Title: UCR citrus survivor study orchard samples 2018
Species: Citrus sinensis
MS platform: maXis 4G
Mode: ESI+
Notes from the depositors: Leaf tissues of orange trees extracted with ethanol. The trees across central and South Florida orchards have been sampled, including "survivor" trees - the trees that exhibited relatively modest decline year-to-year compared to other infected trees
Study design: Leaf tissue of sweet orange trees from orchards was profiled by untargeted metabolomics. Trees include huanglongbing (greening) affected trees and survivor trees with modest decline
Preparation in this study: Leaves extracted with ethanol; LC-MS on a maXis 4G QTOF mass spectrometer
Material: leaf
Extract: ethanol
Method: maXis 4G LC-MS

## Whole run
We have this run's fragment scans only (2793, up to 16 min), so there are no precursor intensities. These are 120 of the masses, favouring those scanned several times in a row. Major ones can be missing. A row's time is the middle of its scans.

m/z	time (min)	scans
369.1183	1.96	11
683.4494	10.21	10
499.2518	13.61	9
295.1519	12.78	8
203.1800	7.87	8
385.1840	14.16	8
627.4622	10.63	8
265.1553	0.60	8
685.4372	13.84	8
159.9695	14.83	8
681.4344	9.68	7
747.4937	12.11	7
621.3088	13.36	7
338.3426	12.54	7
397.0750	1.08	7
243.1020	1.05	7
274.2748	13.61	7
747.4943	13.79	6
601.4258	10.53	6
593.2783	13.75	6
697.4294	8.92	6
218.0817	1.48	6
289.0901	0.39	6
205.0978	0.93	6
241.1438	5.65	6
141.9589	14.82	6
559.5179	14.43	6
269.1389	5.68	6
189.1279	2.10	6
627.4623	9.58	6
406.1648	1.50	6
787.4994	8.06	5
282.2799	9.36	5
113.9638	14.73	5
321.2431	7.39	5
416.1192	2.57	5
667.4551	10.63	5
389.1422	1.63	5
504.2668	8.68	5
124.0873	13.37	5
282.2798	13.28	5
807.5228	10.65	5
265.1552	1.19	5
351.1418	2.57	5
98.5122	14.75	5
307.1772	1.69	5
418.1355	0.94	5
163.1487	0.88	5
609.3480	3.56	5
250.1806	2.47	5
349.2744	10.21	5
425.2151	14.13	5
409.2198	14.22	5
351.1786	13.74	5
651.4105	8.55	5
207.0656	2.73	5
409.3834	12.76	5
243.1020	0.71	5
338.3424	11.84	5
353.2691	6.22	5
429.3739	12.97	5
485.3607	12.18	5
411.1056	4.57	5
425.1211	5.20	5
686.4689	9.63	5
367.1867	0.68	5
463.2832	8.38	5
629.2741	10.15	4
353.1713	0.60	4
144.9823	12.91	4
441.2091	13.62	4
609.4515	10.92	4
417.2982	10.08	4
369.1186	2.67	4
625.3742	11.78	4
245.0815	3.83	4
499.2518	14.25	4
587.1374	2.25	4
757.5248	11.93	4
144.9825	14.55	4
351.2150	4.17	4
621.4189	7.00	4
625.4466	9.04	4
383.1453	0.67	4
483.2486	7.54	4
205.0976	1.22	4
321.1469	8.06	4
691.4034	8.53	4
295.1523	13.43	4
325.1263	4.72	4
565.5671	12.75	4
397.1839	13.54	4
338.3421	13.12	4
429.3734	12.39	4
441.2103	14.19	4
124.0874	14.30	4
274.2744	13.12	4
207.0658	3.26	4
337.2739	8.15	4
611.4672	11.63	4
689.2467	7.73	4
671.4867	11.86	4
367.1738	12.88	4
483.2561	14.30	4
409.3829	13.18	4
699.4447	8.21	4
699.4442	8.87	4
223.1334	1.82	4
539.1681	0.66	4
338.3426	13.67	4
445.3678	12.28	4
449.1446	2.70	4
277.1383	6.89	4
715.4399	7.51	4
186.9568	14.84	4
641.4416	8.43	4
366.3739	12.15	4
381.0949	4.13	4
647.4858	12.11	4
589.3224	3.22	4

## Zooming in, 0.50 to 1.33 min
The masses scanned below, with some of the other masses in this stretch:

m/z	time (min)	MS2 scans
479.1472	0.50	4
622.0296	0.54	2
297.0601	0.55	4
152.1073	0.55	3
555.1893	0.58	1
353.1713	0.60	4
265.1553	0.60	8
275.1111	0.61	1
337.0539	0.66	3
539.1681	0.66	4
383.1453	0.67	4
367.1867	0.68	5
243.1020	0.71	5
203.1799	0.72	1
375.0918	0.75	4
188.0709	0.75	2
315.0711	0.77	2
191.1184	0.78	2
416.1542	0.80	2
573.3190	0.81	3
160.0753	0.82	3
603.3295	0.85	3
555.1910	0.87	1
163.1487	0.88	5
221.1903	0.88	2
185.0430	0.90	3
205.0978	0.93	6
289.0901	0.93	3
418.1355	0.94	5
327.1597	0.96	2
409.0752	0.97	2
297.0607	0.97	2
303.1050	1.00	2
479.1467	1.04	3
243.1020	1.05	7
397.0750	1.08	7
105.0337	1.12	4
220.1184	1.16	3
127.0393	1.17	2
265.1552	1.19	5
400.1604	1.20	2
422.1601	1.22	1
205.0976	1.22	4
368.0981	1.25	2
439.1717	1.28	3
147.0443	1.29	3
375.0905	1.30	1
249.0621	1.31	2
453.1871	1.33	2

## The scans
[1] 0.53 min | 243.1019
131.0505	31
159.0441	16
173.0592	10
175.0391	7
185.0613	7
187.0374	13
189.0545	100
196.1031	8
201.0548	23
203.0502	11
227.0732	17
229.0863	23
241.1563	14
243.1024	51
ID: Ion formula C15H15O3+; adduct and structure open. Likely class: Coumarins and derivatives.
Peak formulas, by exact mass: 243.1024 C15H15O3+ precursor | 229.0863 C14H13O3+ | 201.0548 C12H9O3+ | 189.0545 C11H9O3+ | 175.0391 C10H7O3+ | 173.0592 C11H9O2+ | 159.0441 C10H7O2+
Candidates, with the chance of each: Auraptenol, C=C(C)C(O)Cc1c(OC)ccc2ccc(=O)oc12 as [M+H-H2O]+: 0.22 | Meranzin, COc1ccc2ccc(=O)oc2c1CC(O)C(C)(C)O as [M+H-2H2O]+: 0.05 | not listed: 0.73

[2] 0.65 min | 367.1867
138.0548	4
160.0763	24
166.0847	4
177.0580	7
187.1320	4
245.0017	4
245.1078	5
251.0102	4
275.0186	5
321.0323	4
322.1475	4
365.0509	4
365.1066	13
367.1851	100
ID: Best ion formula, uncertain: C18H27N2O6+.

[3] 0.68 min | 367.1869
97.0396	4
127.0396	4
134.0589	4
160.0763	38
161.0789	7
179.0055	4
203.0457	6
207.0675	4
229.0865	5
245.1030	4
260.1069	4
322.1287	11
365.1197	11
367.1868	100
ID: Best ion formula, uncertain: C18H27N2O6+.
Peak formulas, by exact mass: 367.1868 C18H27N2O6+ precursor | 322.1287 C16H20NO6+ | 245.1030 C11H17O6+ | 160.0763 C10H10NO+ | 127.0396 C6H7O3+ | 97.0396 C4H5N2O+
Candidates, with the chance of each: CN(C)CCc1c[nH]c2ccc(OC3OC(CO)C(O)C(O)C3O)cc12 as [M+H]+: 0.14 | CCOC(=O)C1(C(=O)OCC)C(c2ccccc2)CC(O)N1C(C)=O as [M+NH4]+: 0.03 | not listed: 0.83

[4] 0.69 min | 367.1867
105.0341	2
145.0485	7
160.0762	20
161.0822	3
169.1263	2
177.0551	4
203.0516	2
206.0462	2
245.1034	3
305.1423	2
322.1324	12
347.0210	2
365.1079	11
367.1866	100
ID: Likely formula C18H26N2O6 ([M+H]+, ion C18H27N2O6+).

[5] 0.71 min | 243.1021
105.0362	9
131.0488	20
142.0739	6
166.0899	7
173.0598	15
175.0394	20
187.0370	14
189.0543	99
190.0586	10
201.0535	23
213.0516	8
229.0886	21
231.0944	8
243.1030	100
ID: Likely formula C15H14O3 ([M+H]+, ion C15H15O3+). A better scan would help confirm this.
Peak formulas, by exact mass: 243.1030 C15H15O3+ precursor | 189.0543 C11H9O3+ | 175.0394 C10H7O3+ | 173.0598 C11H9O2+ | 131.0488 C9H7O+

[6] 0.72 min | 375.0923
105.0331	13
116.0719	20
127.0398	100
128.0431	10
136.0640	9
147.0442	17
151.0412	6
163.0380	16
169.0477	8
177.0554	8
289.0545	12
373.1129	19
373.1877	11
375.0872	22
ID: Best ion formula, uncertain: C15H19O11+. A better scan would help confirm this.
Peak formulas, by exact mass: 289.0545 C11H13O9+ | 177.0554 C10H9O3+ | 147.0442 C9H7O2+ | 127.0398 C6H7O3+ | 105.0331 C7H5O+

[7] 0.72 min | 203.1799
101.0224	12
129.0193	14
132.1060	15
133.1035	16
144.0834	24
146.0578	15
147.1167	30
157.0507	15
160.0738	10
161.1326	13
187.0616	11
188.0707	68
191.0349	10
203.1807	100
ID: Best ion formula, uncertain: C15H23+. Some main peaks are unassigned, so the spectrum may be mixed.

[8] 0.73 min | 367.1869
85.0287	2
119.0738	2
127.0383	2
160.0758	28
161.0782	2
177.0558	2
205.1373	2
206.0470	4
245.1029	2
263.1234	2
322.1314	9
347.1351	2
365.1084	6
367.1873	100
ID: Likely formula C18H26N2O6 ([M+H]+, ion C18H27N2O6+). A better scan would help confirm this.
Peak formulas, by exact mass: 367.1873 C18H27N2O6+ precursor | 263.1234 C10H19N2O6+ | 245.1029 C11H17O6+ | 160.0758 C10H10NO+ | 127.0383 C6H7O3+ | 85.0287 C4H5O2+
Candidates for C18H26N2O6 [M+H]+, with the chance of each: CN(C)CCc1c[nH]c2ccc(OC3OC(CO)C(O)C(O)C3O)cc12: 0.48 | CN(C)CCc1c[nH]c2cc(OC3OC(CO)C(O)C(O)C3O)ccc12: 0.17 | not listed: 0.35

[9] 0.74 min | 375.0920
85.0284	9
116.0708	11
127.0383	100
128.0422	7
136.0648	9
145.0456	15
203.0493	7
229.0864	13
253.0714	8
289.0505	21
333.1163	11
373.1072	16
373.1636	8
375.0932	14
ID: Best ion formula, uncertain: C15H19O11+. A better scan would help confirm this.
Peak formulas, by exact mass: 375.0932 C15H19O11+ precursor | 253.0714 C12H13O6+ | 229.0864 C14H13O3+ | 127.0383 C6H7O3+ | 85.0284 C4H5O2+

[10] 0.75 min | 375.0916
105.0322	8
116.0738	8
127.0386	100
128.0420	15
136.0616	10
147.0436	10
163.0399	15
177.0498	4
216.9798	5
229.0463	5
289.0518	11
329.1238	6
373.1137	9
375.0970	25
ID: Best ion formula, uncertain: C15H19O11+. A better scan would help confirm this.
Peak formulas, by exact mass: 375.0970 C15H19O11+ precursor | 163.0399 C9H7O3+ | 147.0436 C9H7O2+ | 127.0386 C6H7O3+

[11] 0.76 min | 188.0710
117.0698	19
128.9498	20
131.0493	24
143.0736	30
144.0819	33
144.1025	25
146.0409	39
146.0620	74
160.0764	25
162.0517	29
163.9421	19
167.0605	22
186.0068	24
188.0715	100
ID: Best ion formula, uncertain: C11H10NO2+. Some main peaks are unassigned, so the spectrum may be mixed.

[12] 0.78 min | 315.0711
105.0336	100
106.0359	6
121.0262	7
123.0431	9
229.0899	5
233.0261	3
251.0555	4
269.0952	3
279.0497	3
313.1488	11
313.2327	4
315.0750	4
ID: Best ion formula, uncertain: C13H15O9+. This ion alone may not settle the call.
Peak formulas, by exact mass: 315.0750 C13H15O9+ precursor | 251.0555 C12H11O6+ | 105.0336 C7H5O+

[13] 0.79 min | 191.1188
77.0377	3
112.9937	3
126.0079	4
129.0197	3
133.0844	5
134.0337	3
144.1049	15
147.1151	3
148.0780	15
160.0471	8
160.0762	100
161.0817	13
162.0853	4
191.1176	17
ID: Likely formula C11H14N2O ([M+H]+, ion C11H15N2O+). A better scan would help confirm this.
Peak formulas, by exact mass: 191.1176 C11H15N2O+ precursor | 160.0762 C10H10NO+
Candidates for C11H14N2O [M+H]+, with the chance of each: N-Methylserotonin, CNCCc1c[nH]c2ccc(O)cc12: 0.30 | Norpsilocin, CNCCc1c[nH]c2cccc(O)c12: 0.17 | not listed: 0.53

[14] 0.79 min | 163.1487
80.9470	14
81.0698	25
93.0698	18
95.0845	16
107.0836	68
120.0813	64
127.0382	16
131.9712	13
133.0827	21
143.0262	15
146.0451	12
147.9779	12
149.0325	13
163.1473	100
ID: Low-mass fragments fit 93.0698 C7H9+, 81.0698 C6H9+.

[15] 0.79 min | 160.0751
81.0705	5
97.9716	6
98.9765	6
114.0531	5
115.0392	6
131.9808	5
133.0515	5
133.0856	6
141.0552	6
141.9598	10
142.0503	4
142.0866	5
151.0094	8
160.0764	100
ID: Best ion formula, uncertain: C10H10NO+. A better scan would help confirm this.

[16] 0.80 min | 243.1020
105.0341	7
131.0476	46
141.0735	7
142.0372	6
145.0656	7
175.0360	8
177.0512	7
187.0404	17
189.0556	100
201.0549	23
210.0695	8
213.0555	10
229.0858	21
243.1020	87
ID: Ion formula C15H15O3+; adduct and structure open. Likely class: Coumarins and derivatives.
Peak formulas, by exact mass: 243.1020 C15H15O3+ precursor | 229.0858 C14H13O3+ | 213.0555 C13H9O3+ | 201.0549 C12H9O3+ | 189.0556 C11H9O3+ | 145.0656 C10H9O+ | 105.0341 C7H5O+
Candidates for C15H16O4 [M+H-H2O]+, with the chance of each: Auraptenol, C=C(C)C(O)Cc1c(OC)ccc2ccc(=O)oc12: 0.20 | not listed: 0.80

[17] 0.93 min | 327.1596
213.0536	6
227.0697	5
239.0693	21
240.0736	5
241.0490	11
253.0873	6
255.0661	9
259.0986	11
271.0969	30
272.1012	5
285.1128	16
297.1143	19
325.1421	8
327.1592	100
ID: Likely formula C20H22O4 ([M+H]+, ion C20H23O4+).

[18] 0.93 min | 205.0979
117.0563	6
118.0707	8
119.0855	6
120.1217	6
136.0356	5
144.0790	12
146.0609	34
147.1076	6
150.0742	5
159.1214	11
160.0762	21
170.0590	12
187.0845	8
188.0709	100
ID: Likely formula C11H12N2O2 ([M+H]+, ion C11H13N2O2+).
Peak formulas, by exact mass: 188.0709 C11H10NO2+ | 160.0762 C10H10NO+ | 146.0609 C9H8NO+ | 119.0855 C9H11+
Candidates for C11H12N2O2 [M+H]+, with the chance of each: 2-(1H-indol-3-ylmethylamino)acetic acid, O=C(O)CNCc1c[nH]c2ccccc12: 0.43 | not listed: 0.57

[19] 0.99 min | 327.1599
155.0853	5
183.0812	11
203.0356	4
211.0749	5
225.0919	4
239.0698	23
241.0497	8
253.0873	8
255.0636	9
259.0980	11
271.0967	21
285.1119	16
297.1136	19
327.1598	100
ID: Likely formula C20H22O4 ([M+H]+, ion C20H23O4+).
Peak formulas, by exact mass: 327.1598 C20H23O4+ precursor | 297.1136 C18H17O4+ | 285.1119 C17H17O4+ | 271.0967 C16H15O4+ | 241.0497 C14H9O4+ | 239.0698 C15H11O3+ | 225.0919 C15H13O2+ | 211.0749 C14H11O2+ | 183.0812 C13H11O+ | 155.0853 C12H11+
Candidates for C20H22O4 [M+H]+, with the chance of each: Dentatin, C=CC(C)(C)c1c2c(c(OC)c3ccc(=O)oc13)C=CC(C)(C)O2: 0.29 | C=CC(C)(C)c1c(OC)c2c(c3ccc(=O)oc13)OC(C)(C)C=C2: 0.17 | not listed: 0.54

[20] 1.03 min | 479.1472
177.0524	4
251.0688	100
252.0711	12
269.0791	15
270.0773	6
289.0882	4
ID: Ion formula C28H24NaO6+; adduct and structure open. Likely class: Coumarins and derivatives.
Peak formulas, by exact mass: 269.0791 C14H14NaO4+ | 251.0688 C14H12NaO3+ | 177.0524 C8H10NaO3+

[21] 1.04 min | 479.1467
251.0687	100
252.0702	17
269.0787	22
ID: Ion formula C28H24NaO6+; adduct and structure open. Likely class: Coumarins and derivatives.
Peak formulas, by exact mass: 269.0787 C14H14NaO4+ | 251.0687 C14H12NaO3+

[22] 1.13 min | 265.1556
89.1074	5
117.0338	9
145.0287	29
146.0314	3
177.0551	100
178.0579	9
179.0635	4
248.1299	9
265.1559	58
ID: [M+H]+ of C14H20N2O3: Feruloylputrescine, COc1cc(C=CC(=O)NCCCCN)ccc1O. Likely class: Cinnamic acids and derivatives.
Peak formulas, by exact mass: 265.1559 C14H21N2O3+ precursor | 177.0551 C10H9O3+ feruloyl acylium | 145.0287 C9H5O2+ | 117.0338 C8H5O+ | 89.1074 C4H13N2+ from *NCCCCN
Candidates for C14H20N2O3 [M+H]+, with the chance of each: Feruloylputrescine, COc1cc(C=CC(=O)NCCCCN)ccc1O: 0.96 | not listed: 0.04

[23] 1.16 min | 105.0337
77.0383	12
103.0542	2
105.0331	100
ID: Ion formula C7H5O+; adduct and structure open.
Peak formulas, by exact mass: 105.0331 C7H5O+ precursor | 77.0383 C6H5+

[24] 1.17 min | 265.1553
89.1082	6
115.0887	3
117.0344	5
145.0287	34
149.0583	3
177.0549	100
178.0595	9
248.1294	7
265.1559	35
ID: C14H20N2O3, seen as [M+H]+. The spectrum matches Feruloylputrescine, C(CCCN)NC(=O)C=Cc1ccc(O)c(OC)c1 (MSI level 2). Belongs to Phenylpropanoids and polyketides / Cinnamic acids and derivatives.
Peak formulas, by exact mass: 265.1559 C14H21N2O3+ precursor | 177.0549 C10H9O3+ feruloyl acylium | 145.0287 C9H5O2+ | 117.0344 C8H5O+ | 89.1082 C4H13N2+ from *NCCCCN

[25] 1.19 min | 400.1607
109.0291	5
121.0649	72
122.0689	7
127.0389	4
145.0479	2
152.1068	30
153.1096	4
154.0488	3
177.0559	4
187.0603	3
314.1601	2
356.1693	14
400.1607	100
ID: Likely formula C18H25NO9 ([M+H]+, ion C18H26NO9+). Likely class: Organooxygen compounds.
Peak formulas, by exact mass: 400.1607 C18H26NO9+ precursor | 356.1693 C17H26NO7+ | 187.0603 C8H11O5+ | 152.1068 C9H14NO+ | 127.0389 C6H7O3+ | 121.0649 C8H9O+ | 109.0291 C6H5O2+
Candidates for C18H25NO9 [M+H]+, with the chance of each: CNCCc1ccc(OC2OC(COC(=O)CC(=O)O)C(O)C(O)C2O)cc1 (in silico): 0.22 | not listed: 0.78

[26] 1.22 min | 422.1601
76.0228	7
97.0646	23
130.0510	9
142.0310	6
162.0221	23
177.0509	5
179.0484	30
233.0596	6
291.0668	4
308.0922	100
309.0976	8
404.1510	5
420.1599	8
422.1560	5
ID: Best ion formula, uncertain: C16H28N3O8S+. A better scan would help confirm this.
Peak formulas, by exact mass: 422.1560 C16H28N3O8S+ precursor | 308.0922 C10H18N3O6S+ | 233.0596 C8H13N2O4S+ | 177.0509 C5H9N2O5+ | 162.0221 C5H8NO3S+ | 97.0646 C6H9O+

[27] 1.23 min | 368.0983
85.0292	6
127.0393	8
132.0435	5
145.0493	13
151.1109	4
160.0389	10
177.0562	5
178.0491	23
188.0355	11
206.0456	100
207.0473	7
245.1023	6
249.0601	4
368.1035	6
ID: Likely formula C16H17NO9 ([M+H]+, ion C16H18NO9+).
Peak formulas, by exact mass: 206.0456 C10H8NO4+ | 178.0491 C9H8NO3+ | 160.0389 C9H6NO2+ | 145.0493 C6H9O4+ | 127.0393 C6H7O3+ | 85.0292 C4H5O2+
Candidates for C16H17NO9 [M+H]+, with the chance of each: Xanthurenate-8-O-glucoside, O=C(O)c1cc(O)c2cccc(OC3OC(CO)C(O)C(O)C3O)c2n1: 0.16 | not listed: 0.84

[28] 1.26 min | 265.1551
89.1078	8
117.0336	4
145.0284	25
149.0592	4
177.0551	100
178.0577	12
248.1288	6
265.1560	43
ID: Neutral formula C14H20N2O3 ([M+H]+); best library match Feruloylputrescine, SMILES COc1cc(C=CC(=O)NCCCCN)ccc1O. Compound class: Phenylpropanoids and polyketides / Cinnamic acids and derivatives.
Peak formulas, by exact mass: 265.1560 C14H21N2O3+ precursor | 248.1288 C14H18NO3+ | 177.0551 C10H9O3+ feruloyl acylium | 149.0592 C9H9O2+ from *C=Cc1ccc(O)c(OC)c1 | 145.0284 C9H5O2+ | 117.0336 C8H5O+ | 89.1078 C4H13N2+ from *NCCCCN

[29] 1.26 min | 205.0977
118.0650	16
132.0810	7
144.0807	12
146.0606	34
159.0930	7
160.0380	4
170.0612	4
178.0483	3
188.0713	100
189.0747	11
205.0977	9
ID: Level 2: Tryptophan | C11H12N2O2 | [M+H]+ | NC(Cc1c[nH]c2ccccc12)C(=O)O The spectrum does not separate it from O=C(O)CNCc1c[nH]c2ccccc12. Belongs to Indoles and derivatives.
Peak formulas, by exact mass: 205.0977 C11H13N2O2+ precursor | 188.0713 C11H10NO2+ | 146.0606 C9H8NO+ | 144.0807 C10H10N+ | 132.0810 C9H10N+ | 118.0650 C8H8N+

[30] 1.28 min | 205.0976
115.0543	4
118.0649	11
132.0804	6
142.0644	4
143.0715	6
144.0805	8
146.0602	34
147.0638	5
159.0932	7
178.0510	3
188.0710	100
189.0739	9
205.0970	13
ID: [M+H]+ of Tryptophan (C11H12N2O2); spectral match. NC(Cc1c[nH]c2ccccc12)C(=O)O The spectrum does not separate it from O=C(O)CNCc1c[nH]c2ccccc12. Compound class: Organoheterocyclic compounds / Indoles and derivatives.
Peak formulas, by exact mass: 205.0970 C11H13N2O2+ precursor | 188.0710 C11H10NO2+ | 146.0602 C9H8NO+ | 144.0805 C10H10N+ | 142.0644 C10H8N+ | 132.0804 C9H10N+ | 118.0649 C8H8N+ | 115.0543 C9H7+

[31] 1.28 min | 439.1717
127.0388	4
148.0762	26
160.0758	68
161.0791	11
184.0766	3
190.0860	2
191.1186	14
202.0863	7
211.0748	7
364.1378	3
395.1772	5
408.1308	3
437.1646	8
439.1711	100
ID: Likely formula C20H26N2O9 ([M+H]+, ion C20H27N2O9+).
Peak formulas, by exact mass: 364.1378 C18H22NO7+ | 211.0748 C14H11O2+ | 202.0863 C12H12NO2+ | 191.1186 C11H15N2O+ | 160.0758 C10H10NO+ | 148.0762 C9H10NO+ | 127.0388 C6H7O3+
Candidates for C20H26N2O9 [M+H]+, with the chance of each: CNCCc1c[nH]c2ccc(OC3OC(COC(=O)CC(=O)O)C(O)C(O)C3O)cc12 (in silico): 0.18 | not listed: 0.82

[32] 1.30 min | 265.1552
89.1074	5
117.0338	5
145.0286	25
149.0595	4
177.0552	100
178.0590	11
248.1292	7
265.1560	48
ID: Feruloylputrescine, C14H20N2O3, [M+H]+, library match (level 2). SMILES COc1cc(C=CC(=O)NCCCCN)ccc1O. Belongs to Cinnamic acids and derivatives.
Peak formulas, by exact mass: 265.1560 C14H21N2O3+ precursor | 248.1292 C14H18NO3+ | 177.0552 C10H9O3+ feruloyl acylium | 149.0595 C9H9O2+ from *C=Cc1ccc(O)c(OC)c1 | 145.0286 C9H5O2+ | 117.0338 C8H5O+ | 89.1074 C4H13N2+ from *NCCCCN

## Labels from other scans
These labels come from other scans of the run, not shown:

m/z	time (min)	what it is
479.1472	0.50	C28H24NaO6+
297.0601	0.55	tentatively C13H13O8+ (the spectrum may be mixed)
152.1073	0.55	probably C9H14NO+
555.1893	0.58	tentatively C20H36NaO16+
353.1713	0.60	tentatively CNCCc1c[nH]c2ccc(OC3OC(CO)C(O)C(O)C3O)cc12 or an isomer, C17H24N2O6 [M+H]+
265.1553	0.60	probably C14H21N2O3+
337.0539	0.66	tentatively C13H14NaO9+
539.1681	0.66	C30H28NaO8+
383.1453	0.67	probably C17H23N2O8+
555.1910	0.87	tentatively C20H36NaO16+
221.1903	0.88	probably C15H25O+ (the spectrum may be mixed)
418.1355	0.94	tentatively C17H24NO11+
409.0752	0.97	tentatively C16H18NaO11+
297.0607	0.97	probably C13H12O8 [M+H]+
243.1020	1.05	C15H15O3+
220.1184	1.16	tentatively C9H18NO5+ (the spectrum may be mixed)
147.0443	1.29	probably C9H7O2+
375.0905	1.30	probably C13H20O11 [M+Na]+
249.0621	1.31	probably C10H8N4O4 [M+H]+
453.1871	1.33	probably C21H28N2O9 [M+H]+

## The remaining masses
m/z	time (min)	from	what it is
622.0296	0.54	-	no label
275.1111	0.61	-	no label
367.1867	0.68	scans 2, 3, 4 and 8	probably C18H26N2O6 [M+H]+
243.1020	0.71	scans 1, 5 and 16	probably C15H14O3 [M+H]+
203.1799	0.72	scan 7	tentatively C15H23+ (the spectrum may be mixed)
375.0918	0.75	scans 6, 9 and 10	tentatively C15H19O11+
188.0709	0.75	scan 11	tentatively C11H10NO2+ (the spectrum may be mixed)
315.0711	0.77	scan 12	tentatively C13H15O9+
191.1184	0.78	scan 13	probably C11H14N2O [M+H]+
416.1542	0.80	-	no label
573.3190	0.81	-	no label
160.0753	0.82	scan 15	tentatively C10H10NO+
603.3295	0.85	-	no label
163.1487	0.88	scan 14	no label
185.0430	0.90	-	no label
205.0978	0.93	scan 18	probably C11H12N2O2 [M+H]+
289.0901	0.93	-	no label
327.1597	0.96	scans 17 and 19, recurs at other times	probably C20H22O4 [M+H]+ (perhaps background, or a peak's tail)
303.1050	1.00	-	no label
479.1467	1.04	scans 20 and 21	C28H24NaO6+
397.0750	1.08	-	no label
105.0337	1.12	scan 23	C7H5O+
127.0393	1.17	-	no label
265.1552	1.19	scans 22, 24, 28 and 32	Feruloylputrescine, C14H20N2O3 [M+H]+
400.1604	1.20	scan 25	probably C18H25NO9 [M+H]+
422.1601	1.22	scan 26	tentatively C16H28N3O8S+
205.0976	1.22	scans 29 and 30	putatively Tryptophan or an isomer, C11H12N2O2 [M+H]+
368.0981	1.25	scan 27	probably C16H17NO9 [M+H]+
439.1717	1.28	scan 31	probably C20H26N2O9 [M+H]+